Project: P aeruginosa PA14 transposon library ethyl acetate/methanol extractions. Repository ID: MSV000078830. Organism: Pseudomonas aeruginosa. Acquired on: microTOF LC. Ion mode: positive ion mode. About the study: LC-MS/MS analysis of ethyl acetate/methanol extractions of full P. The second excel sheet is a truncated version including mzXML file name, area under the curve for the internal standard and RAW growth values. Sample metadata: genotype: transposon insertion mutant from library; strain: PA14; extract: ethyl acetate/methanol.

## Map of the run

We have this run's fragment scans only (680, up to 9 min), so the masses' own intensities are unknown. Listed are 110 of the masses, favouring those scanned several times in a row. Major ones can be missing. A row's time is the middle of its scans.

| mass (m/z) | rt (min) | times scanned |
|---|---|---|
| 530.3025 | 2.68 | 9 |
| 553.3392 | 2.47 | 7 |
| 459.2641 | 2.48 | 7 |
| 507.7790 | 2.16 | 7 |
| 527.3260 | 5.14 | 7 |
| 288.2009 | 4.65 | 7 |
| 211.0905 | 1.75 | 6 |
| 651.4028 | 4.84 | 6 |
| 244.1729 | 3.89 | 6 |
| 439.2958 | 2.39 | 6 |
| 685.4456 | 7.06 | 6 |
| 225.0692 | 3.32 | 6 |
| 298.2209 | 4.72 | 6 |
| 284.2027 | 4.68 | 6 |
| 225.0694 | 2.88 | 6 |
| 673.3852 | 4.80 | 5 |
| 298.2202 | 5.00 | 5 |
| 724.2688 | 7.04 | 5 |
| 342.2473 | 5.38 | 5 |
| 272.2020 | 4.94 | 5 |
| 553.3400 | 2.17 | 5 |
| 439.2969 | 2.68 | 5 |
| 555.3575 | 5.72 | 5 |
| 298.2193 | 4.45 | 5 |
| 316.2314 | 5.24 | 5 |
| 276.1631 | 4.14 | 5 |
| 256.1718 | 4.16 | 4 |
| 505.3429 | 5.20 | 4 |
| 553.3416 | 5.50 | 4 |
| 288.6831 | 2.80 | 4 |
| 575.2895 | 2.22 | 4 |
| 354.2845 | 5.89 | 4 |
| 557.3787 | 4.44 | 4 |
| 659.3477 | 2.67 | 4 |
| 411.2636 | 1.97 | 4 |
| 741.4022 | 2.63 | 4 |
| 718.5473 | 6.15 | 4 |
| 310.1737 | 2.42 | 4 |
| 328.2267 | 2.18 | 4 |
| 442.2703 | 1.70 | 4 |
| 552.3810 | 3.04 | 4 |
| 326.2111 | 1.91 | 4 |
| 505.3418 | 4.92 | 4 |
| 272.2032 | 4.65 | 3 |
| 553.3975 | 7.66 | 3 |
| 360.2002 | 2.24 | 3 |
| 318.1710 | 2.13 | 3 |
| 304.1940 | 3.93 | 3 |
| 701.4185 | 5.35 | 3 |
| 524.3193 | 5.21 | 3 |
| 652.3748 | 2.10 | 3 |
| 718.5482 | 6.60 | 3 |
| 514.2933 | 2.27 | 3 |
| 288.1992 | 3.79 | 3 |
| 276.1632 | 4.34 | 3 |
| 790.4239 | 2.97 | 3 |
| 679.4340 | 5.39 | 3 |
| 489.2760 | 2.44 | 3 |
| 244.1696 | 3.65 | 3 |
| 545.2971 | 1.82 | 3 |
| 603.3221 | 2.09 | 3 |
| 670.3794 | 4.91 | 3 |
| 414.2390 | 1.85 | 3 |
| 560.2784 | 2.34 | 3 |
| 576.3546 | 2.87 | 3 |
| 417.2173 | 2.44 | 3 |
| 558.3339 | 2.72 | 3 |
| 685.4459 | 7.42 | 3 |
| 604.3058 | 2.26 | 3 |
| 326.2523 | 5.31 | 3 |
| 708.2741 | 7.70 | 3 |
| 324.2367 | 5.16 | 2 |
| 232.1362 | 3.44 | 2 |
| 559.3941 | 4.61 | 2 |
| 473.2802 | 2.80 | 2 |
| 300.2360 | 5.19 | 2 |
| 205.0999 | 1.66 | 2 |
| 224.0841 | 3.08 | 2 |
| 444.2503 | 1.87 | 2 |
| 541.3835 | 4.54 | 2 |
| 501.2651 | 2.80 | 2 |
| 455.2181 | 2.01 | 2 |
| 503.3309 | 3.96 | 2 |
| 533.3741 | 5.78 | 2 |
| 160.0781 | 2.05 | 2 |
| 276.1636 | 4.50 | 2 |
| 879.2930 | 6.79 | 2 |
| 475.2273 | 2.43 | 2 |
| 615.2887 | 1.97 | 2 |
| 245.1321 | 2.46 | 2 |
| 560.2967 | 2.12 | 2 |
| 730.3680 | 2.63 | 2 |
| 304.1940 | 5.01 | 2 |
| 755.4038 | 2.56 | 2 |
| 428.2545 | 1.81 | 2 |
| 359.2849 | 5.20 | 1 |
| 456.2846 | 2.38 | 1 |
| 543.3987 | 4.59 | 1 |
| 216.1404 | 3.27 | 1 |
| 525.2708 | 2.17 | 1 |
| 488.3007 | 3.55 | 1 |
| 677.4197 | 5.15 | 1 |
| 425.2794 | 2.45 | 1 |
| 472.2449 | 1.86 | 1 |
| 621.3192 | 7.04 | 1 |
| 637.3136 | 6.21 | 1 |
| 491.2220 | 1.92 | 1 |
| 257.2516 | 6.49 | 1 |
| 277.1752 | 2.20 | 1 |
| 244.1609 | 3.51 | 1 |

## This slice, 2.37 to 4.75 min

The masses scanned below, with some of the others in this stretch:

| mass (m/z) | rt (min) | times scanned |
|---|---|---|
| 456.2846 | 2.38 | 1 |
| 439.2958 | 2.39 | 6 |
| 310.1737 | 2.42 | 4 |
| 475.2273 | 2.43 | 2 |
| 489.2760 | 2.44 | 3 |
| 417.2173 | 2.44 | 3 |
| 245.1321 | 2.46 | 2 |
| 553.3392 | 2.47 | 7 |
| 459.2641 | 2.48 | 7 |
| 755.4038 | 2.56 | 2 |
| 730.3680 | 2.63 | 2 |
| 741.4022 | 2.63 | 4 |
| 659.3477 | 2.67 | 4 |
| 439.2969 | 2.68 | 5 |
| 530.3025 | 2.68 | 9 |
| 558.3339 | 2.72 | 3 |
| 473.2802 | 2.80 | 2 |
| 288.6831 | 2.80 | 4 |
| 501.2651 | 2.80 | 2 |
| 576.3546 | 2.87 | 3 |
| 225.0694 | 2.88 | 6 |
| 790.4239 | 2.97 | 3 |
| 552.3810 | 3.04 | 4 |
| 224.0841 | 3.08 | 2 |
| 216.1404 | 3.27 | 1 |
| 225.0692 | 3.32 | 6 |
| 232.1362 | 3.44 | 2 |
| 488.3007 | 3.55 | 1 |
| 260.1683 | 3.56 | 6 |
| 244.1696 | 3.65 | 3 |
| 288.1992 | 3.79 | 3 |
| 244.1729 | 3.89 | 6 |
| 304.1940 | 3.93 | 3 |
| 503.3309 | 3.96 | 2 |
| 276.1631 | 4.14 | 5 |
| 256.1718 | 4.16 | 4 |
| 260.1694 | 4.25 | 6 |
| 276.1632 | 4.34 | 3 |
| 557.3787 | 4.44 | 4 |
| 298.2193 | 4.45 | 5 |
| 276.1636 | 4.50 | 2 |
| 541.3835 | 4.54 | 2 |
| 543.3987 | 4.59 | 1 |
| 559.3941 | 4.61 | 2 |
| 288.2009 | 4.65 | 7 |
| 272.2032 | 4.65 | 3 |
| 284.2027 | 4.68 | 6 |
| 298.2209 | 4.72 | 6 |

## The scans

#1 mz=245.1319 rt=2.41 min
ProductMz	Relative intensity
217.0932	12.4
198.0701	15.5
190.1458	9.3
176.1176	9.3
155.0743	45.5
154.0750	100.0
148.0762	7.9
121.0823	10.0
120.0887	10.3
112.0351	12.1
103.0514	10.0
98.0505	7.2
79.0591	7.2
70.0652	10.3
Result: Ion formula probably C14H17N2O2+. A better scan would help confirm this. Estimated probability 0.75.
Possible structures for C14H16N2O2 [M+H]+ (probability):
  cyclo(L-Phe-D-Pro), O=C1NC(Cc2ccccc2)C(=O)N2CCCC12: 0.19
  other: 0.81
Assigned peaks:
  70.0652: C4H8N+
  103.0514: C3H7N2O2+
  148.0762: C9H10NO+ loss of C5H7NO

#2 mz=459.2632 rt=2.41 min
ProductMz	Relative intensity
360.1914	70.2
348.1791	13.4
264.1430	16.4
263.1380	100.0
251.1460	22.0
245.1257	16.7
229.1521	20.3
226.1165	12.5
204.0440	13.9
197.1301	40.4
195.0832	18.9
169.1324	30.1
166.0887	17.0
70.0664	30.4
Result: Likely formula C24H34N4O5 ([M+H]+, ion C24H35N4O5+). A better scan would help confirm this. Estimated probability 0.71.
Possible structures for C24H34N4O5 [M+H]+ (probability):
  CC(C)C(N)C(=O)N1CCCC1C(=O)N1CCCC1C(=O)NC(Cc1ccccc1)C(=O)O (in silico): 0.07
  CC(C)C(NC(=O)C1CCCN1)C(=O)N1CCCC1C(=O)NC(Cc1ccccc1)C(=O)O (in silico): 0.04
  CC(C)C(N)C(=O)N1CCCC1C(=O)NC(Cc1ccccc1)C(=O)N1CCCC1C(=O)O (in silico): 0.03
  other: 0.86
Assigned peaks:
  70.0664: C4H8N+
  169.1324: C9H17N2O+
  226.1165: C10H16N3O3+
  229.1521: C11H21N2O3+
  251.1460: C18H19O+
  348.1791: C19H26NO5+
  360.1914: C19H26N3O4+ loss of C5H9NO

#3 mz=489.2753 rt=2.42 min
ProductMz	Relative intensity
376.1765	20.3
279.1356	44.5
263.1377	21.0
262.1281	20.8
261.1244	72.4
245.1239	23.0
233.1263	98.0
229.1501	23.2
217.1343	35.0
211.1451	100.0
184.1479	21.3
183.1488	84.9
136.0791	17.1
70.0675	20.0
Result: Tentatively CC(C)CC(N)C(=O)N1CCCC1C(=O)NC(Cc1ccc(O)cc1)C(=O)N1CCCC1C(=O)O or a related isomer (C25H36N4O6, [M+H]+). A better scan would help confirm this. Estimated probability 0.51.
Possible structures for C25H36N4O6 [M+H]+ (probability):
  CC(C)CC(N)C(=O)N1CCCC1C(=O)NC(Cc1ccc(O)cc1)C(=O)N1CCCC1C(=O)O: 0.27
  CCC(C)C(N)C(=O)N1CCCC1C(=O)NC(Cc1ccc(O)cc1)C(=O)N1CCCC1C(=O)O (in silico): 0.04
  other: 0.69
Assigned peaks:
  183.1488: C10H19N2O+
  211.1451: C11H19N2O2+
  217.1343: C13H17N2O+
  245.1239: C9H17N4O4+
  376.1765: C20H26NO6+

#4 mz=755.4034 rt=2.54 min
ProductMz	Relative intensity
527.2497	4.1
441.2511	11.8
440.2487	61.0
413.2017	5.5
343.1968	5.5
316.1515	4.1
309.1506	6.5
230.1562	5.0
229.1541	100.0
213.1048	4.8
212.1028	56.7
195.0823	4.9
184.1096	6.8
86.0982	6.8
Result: Likely formula C33H54N8O12 ([M+H]+, ion C33H55N8O12+). Estimated probability 0.89.
Assigned peaks:
  86.0982: C5H12N+
  212.1028: C9H14N3O3+

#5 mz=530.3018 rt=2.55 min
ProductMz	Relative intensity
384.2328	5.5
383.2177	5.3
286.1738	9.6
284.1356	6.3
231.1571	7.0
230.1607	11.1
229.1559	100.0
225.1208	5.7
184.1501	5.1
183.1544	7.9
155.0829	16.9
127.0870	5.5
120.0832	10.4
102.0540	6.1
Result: Tentatively CCC(C)C(NC(=O)C1CCCN1C(=O)CNC(=O)C1CCCN1C(=O)C(N)Cc1ccccc1)C(=O)O or a related isomer (C27H39N5O6, [M+H]+). Estimated probability 0.52. Class: Polypeptides. A better scan would help confirm this.
Possible structures for C27H39N5O6 [M+H]+ (probability):
  CCC(C)C(NC(=O)C1CCCN1C(=O)CNC(=O)C1CCCN1C(=O)C(N)Cc1ccccc1)C(=O)O: 0.33
  CC(C)CC(NC(=O)C1CCCN1C(=O)CNC(=O)C1CCCN1C(=O)C(N)Cc1ccccc1)C(=O)O (in silico): 0.07
  CCC(C)C(NC(=O)C1CCCN1C(=O)C(Cc1ccccc1)NC(=O)C1CCCN1C(=O)CN)C(=O)O: 0.03
  other: 0.57
Assigned peaks:
  102.0540: C4H8NO2+
  127.0870: C6H11N2O+
  155.0829: C7H11N2O2+
  229.1559: C11H21N2O3+
  231.1571: C12H23O4+
  284.1356: C11H18N5O4+

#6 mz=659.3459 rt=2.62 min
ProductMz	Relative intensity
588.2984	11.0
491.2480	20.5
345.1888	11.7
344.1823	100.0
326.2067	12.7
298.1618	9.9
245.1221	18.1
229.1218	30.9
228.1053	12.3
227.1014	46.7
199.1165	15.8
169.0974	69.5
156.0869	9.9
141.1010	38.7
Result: Likely formula C32H46N6O9 ([M+H]+, ion C32H47N6O9+). A better scan would help confirm this. Estimated probability 0.92.
Possible structures for C32H46N6O9 [M+H]+ (probability):
  CC(N)C(=O)N1CCCC1C(=O)NC(Cc1ccccc1)C(=O)N1CCCC1C(=O)NC(CCC(=O)O)C(=O)NC(C(=O)O)C(C)C (in silico): 0.20
  other: 0.80
Assigned peaks:
  156.0869: C5H10N5O+
  169.0974: C8H13N2O2+

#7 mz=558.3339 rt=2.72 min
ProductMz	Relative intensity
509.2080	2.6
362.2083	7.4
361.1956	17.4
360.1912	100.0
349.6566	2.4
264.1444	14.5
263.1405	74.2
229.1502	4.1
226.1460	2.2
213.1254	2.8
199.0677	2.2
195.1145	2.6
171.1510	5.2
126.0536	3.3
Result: Likely CC(C)C(N)C(=O)NC(C(=O)N1CCCC1C(=O)N1CCCC1C(=O)NC(Cc1ccccc1)C(=O)O)C(C)C or a close isomer (C29H43N5O6, [M+H]+). Estimated probability 0.76.
Assigned peaks:
  171.1510: C9H19N2O+

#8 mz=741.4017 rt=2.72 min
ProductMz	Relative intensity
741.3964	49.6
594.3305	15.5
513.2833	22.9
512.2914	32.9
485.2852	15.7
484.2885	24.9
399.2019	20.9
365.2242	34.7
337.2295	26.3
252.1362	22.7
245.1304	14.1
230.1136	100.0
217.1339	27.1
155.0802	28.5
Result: Tentatively CCC(C)C(NC(=O)C1CCCN1C(=O)CNC(=O)C1CCCN1C(=O)C(N)Cc1ccccc1)C(=O)N1CCCC1C(=O)NC(CC(N)=O)C(=O)O or a related isomer (C36H52N8O9, [M+H]+). Estimated probability 0.59.
Assigned peaks:
  217.1339: C13H17N2O+
  741.3964: precursor

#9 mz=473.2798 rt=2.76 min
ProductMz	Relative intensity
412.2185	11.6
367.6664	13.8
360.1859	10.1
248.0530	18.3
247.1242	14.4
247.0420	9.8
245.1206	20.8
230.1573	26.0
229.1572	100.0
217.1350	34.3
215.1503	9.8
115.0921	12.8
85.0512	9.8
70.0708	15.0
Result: Likely formula C25H36N4O5 ([M+H]+, ion C25H37N4O5+). A better scan would help confirm this. Estimated probability 0.86.
Possible structures for C25H36N4O5 [M+H]+ (probability):
  CCC(C)C(NC(=O)C1CCCN1C(=O)C(Cc1ccccc1)NC(=O)C1CCCN1)C(=O)O (in silico): 0.15
  CC(C)CC(NC(=O)C1CCCN1C(=O)C(Cc1ccccc1)NC(=O)C1CCCN1)C(=O)O (in silico): 0.03
  other: 0.82
Assigned peaks:
  215.1503: C9H19N4O2+
  217.1350: C13H17N2O+
  247.1242: C17H15N2+
  248.0530: C12H10NO5+
  412.2185: C23H30N3O4+ loss of C2H7NO

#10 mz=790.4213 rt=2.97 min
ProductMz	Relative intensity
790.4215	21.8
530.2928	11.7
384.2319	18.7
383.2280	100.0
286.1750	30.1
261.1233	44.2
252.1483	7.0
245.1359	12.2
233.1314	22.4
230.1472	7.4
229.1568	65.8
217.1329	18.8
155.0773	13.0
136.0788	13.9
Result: Tentatively CCC(C)C(NC(=O)C1CCCN1C(=O)CNC(=O)C1CCCN1C(=O)C(Cc1ccccc1)NC(=O)C1CCCN1C(=O)C(N)Cc1ccc(O)cc1)C(=O)O or a related isomer (C41H55N7O9, [M+H]+). Estimated probability 0.66.
Assigned peaks:
  217.1329: C13H17N2O+
  230.1472: C10H20N3O3+
  233.1314: C18H17+
  261.1233: C14H17N2O3+
  790.4215: precursor

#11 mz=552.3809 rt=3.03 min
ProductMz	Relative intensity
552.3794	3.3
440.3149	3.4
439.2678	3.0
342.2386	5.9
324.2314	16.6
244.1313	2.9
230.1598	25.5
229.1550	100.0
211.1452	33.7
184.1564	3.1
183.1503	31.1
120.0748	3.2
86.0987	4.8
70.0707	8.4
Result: Likely formula C28H49N5O6 ([M+H]+, ion C28H50N5O6+). Estimated probability 0.78.
Possible structures for C28H49N5O6 [M+H]+ (probability):
  CC(C)CC(N)C(=O)N1CCCC1C(=O)NC(CC(C)C)C(=O)N1CCCC1C(=O)NC(CC(C)C)C(=O)O: 0.15
  CCC(C)C(N)C(=O)N1CCCC1C(=O)NC(C(=O)N1CCCC1C(=O)NC(C(=O)O)C(C)CC)C(C)CC (in silico): 0.03
  other: 0.82
Assigned peaks:
  183.1503: C10H19N2O+
  211.1452: C11H19N2O2+
  229.1550: C11H21N2O3+
  324.2314: C17H30N3O3+
  552.3794: precursor

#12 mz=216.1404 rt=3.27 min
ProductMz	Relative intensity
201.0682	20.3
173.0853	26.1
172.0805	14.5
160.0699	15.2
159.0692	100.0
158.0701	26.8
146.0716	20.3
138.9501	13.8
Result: Likely formula C14H17NO ([M+H]+, ion C14H18NO+). Estimated probability 0.81.
Possible structures for C14H17NO [M+H]+ (probability):
  Pseudane V, CCCCCc1cc(=O)c2ccccc2[nH]1: 0.23
  2-isopentylquinoline-4-one, CC(C)CCc1cc(=O)c2ccccc2[nH]1: 0.03
  other: 0.74

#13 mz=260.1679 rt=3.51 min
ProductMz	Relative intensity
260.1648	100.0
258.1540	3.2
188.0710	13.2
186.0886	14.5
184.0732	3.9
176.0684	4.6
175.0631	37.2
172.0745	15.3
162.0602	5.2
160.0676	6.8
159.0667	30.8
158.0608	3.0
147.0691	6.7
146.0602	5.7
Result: Likely calcium adduct ion: CaC15H26N+. Estimated probability 0.82.

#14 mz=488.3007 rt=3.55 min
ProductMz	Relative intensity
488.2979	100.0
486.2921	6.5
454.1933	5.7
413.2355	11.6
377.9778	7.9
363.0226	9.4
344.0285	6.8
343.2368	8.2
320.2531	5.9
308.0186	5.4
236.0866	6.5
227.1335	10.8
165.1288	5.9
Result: Ion formula probably C26H43NNaO6+. A better scan would help confirm this.

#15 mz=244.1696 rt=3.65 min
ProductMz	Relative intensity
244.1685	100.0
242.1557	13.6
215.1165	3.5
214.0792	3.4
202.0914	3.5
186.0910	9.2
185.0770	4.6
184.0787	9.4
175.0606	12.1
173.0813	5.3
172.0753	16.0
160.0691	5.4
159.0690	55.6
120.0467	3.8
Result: Likely formula C16H21NO ([M+H]+, ion C16H22NO+). Estimated probability 0.83. Class: Quinolines and derivatives.
Possible structures for C16H21NO [M+H]+ (probability):
  HHQ, CCCCCCCc1cc(=O)c2ccccc2[nH]1: 0.09
  2-(5-methylhexyl)-1H-quinolin-4-one, CC(C)CCCCc1cc(=O)c2ccccc2[nH]1: 0.04
  2-hexyl-3-methyl-1H-quinolin-4-one, CCCCCCc1[nH]c2ccccc2c(=O)c1C (in silico): 0.04
  other: 0.83
Assigned peaks:
  172.0753: C11H10NO+ loss of C5H12
  186.0910: C12H12NO+ loss of C4H10
  244.1685: precursor

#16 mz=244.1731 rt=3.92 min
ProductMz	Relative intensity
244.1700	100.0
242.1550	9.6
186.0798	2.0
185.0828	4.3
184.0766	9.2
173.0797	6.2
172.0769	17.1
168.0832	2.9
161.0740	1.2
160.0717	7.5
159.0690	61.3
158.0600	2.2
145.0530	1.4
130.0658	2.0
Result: [M+H]+ of C16H21NO; best candidate, uncertain: HHQ, CCCCCCCc1cc(=O)c2ccccc2[nH]1. A better scan would help confirm this. Estimated probability 0.61.
Possible structures for C16H21NO [M+H]+ (probability):
  HHQ, CCCCCCCc1cc(=O)c2ccccc2[nH]1: 0.61
  other: 0.39
Assigned peaks:
  172.0769: C11H10NO+ loss of C5H12
  244.1700: precursor

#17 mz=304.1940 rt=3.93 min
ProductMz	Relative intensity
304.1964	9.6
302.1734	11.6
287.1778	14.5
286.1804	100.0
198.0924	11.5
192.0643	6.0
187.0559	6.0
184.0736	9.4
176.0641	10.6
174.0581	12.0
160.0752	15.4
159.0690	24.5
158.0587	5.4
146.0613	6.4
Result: Ion formula probably C18H26NO3+. A better scan would help confirm this. Estimated probability 0.88.
Assigned peaks:
  146.0613: C9H8NO+
  158.0587: C10H8NO+
  160.0752: C10H10NO+
  192.0643: C10H10NO3+
  286.1804: C18H24NO2+ loss of H2O

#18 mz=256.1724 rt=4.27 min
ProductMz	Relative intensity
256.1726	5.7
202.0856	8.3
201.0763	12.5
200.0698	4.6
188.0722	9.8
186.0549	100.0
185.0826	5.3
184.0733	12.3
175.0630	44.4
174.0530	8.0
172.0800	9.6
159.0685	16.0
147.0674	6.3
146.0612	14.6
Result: Likely calcium adduct ion: CaC13H28O2+. Estimated probability 0.89.

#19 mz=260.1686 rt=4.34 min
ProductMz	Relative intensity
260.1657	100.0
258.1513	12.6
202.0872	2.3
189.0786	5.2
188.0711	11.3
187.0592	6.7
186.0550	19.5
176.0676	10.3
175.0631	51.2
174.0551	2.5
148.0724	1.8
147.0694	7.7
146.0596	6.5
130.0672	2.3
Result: Likely formula C16H21NO2 ([M+H]+, ion C16H22NO2+). Estimated probability 0.75.
Possible structures for C16H21NO2 [M+H]+ (probability):
  2-heptyl-3-hydroxy-4(1H)-Quinolone, CCCCCCCc1nc2ccccc2c(O)c1O: 0.24
  other: 0.76
Assigned peaks:
  146.0596: C9H8NO+
  174.0551: C10H8NO2+ loss of C6H14
  188.0711: C11H10NO2+ loss of C5H12
  202.0872: C12H12NO2+ loss of C4H10
  260.1657: precursor

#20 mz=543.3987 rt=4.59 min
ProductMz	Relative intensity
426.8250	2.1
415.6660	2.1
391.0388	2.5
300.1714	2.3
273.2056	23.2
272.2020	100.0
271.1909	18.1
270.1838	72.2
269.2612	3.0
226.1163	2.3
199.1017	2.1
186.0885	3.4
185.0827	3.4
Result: Ion formula probably C36H51N2O2+. Estimated probability 0.77.
Assigned peaks:
  270.1838: C18H24NO+
  272.2020: C18H26NO+

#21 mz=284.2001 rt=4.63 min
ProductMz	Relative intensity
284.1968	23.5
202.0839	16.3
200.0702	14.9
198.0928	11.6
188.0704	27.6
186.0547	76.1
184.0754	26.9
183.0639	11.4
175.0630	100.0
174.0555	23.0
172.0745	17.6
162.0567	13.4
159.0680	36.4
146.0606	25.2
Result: Likely calcium adduct ion: CaC13H30N3O+. Estimated probability 0.91.

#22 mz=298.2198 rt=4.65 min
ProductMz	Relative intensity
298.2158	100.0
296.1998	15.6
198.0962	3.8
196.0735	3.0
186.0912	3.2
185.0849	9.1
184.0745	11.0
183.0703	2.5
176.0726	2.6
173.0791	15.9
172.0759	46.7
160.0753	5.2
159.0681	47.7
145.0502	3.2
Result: Tentatively CCCCCCCCC=CCc1cc(=O)c2ccccc2[nH]1 or a related isomer (C20H27NO, [M+H]+). Estimated probability 0.51.
Assigned peaks:
  160.0753: C10H10NO+
  172.0759: C11H10NO+
  298.2158: precursor

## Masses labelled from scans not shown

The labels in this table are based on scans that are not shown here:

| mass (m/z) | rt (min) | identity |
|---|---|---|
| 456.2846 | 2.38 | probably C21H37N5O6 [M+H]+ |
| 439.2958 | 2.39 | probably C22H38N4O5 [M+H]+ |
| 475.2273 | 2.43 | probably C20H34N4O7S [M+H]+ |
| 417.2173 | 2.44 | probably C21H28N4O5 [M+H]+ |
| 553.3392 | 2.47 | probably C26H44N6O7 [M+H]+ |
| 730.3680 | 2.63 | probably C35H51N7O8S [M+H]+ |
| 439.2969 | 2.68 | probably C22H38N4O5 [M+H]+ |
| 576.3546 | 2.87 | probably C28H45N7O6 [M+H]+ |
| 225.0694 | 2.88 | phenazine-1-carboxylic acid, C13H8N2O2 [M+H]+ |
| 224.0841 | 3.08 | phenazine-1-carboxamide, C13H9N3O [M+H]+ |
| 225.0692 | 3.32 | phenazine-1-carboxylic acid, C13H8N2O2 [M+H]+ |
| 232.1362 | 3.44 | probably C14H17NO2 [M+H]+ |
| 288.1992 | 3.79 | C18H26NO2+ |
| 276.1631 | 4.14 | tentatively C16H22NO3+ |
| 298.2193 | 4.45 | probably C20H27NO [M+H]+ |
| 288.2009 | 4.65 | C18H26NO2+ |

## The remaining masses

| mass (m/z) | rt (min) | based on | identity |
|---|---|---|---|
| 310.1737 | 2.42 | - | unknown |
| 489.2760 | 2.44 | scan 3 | tentatively CC(C)CC(N)C(=O)N1CCCC1C(=O)NC(Cc1ccc(O)cc1)C(=O)N1CCCC1C(=O)O or an isomer, C25H36N4O6 [M+H]+ |
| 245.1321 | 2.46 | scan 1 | tentatively C14H17N2O2+ |
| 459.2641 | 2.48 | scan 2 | probably C24H34N4O5 [M+H]+ |
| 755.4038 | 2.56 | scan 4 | probably C33H54N8O12 [M+H]+ |
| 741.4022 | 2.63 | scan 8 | tentatively CCC(C)C(NC(=O)C1CCCN1C(=O)CNC(=O)C1CCCN1C(=O)C(N)Cc1ccccc1)C(=O)N1CCCC1C(=O)NC(CC(N)=O)C(=O)O or an isomer, C36H52N8O9 [M+H]+ |
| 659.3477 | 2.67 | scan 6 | probably C32H46N6O9 [M+H]+ |
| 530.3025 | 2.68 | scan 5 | tentatively CCC(C)C(NC(=O)C1CCCN1C(=O)CNC(=O)C1CCCN1C(=O)C(N)Cc1ccccc1)C(=O)O or an isomer, C27H39N5O6 [M+H]+ |
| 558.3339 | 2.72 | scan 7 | likely CC(C)C(N)C(=O)NC(C(=O)N1CCCC1C(=O)N1CCCC1C(=O)NC(Cc1ccccc1)C(=O)O)C(C)C or an isomer, C29H43N5O6 [M+H]+ |
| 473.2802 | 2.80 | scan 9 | probably C25H36N4O5 [M+H]+ |
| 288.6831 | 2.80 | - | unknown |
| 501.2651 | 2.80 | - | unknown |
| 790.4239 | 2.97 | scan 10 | tentatively CCC(C)C(NC(=O)C1CCCN1C(=O)CNC(=O)C1CCCN1C(=O)C(Cc1ccccc1)NC(=O)C1CCCN1C(=O)C(N)Cc1ccc(O)cc1)C(=O)O or an isomer, C41H55N7O9 [M+H]+ |
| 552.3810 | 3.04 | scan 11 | probably C28H49N5O6 [M+H]+ |
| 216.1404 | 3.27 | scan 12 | probably C14H17NO [M+H]+ |
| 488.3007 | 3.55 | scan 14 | tentatively C26H43NNaO6+ |
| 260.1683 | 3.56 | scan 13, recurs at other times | probably a calcium adduct ion (perhaps background, or a peak's tail) |
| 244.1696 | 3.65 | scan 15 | probably C16H21NO [M+H]+ |
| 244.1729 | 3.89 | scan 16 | tentatively HHQ, C16H21NO [M+H]+ |
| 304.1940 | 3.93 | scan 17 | tentatively C18H26NO3+ |
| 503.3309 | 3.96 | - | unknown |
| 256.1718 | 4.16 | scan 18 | probably a calcium adduct ion |
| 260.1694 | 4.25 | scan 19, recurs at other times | probably C16H21NO2 [M+H]+ (perhaps background, or a peak's tail) |
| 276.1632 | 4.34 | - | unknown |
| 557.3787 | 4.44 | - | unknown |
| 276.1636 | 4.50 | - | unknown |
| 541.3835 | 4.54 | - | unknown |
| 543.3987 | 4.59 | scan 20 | tentatively C36H51N2O2+ |
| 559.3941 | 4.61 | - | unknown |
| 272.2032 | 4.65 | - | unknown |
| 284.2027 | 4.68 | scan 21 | probably a calcium adduct ion |
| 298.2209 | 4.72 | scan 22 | tentatively CCCCCCCCC=CCc1cc(=O)c2ccccc2[nH]1 or an isomer, C20H27NO [M+H]+ |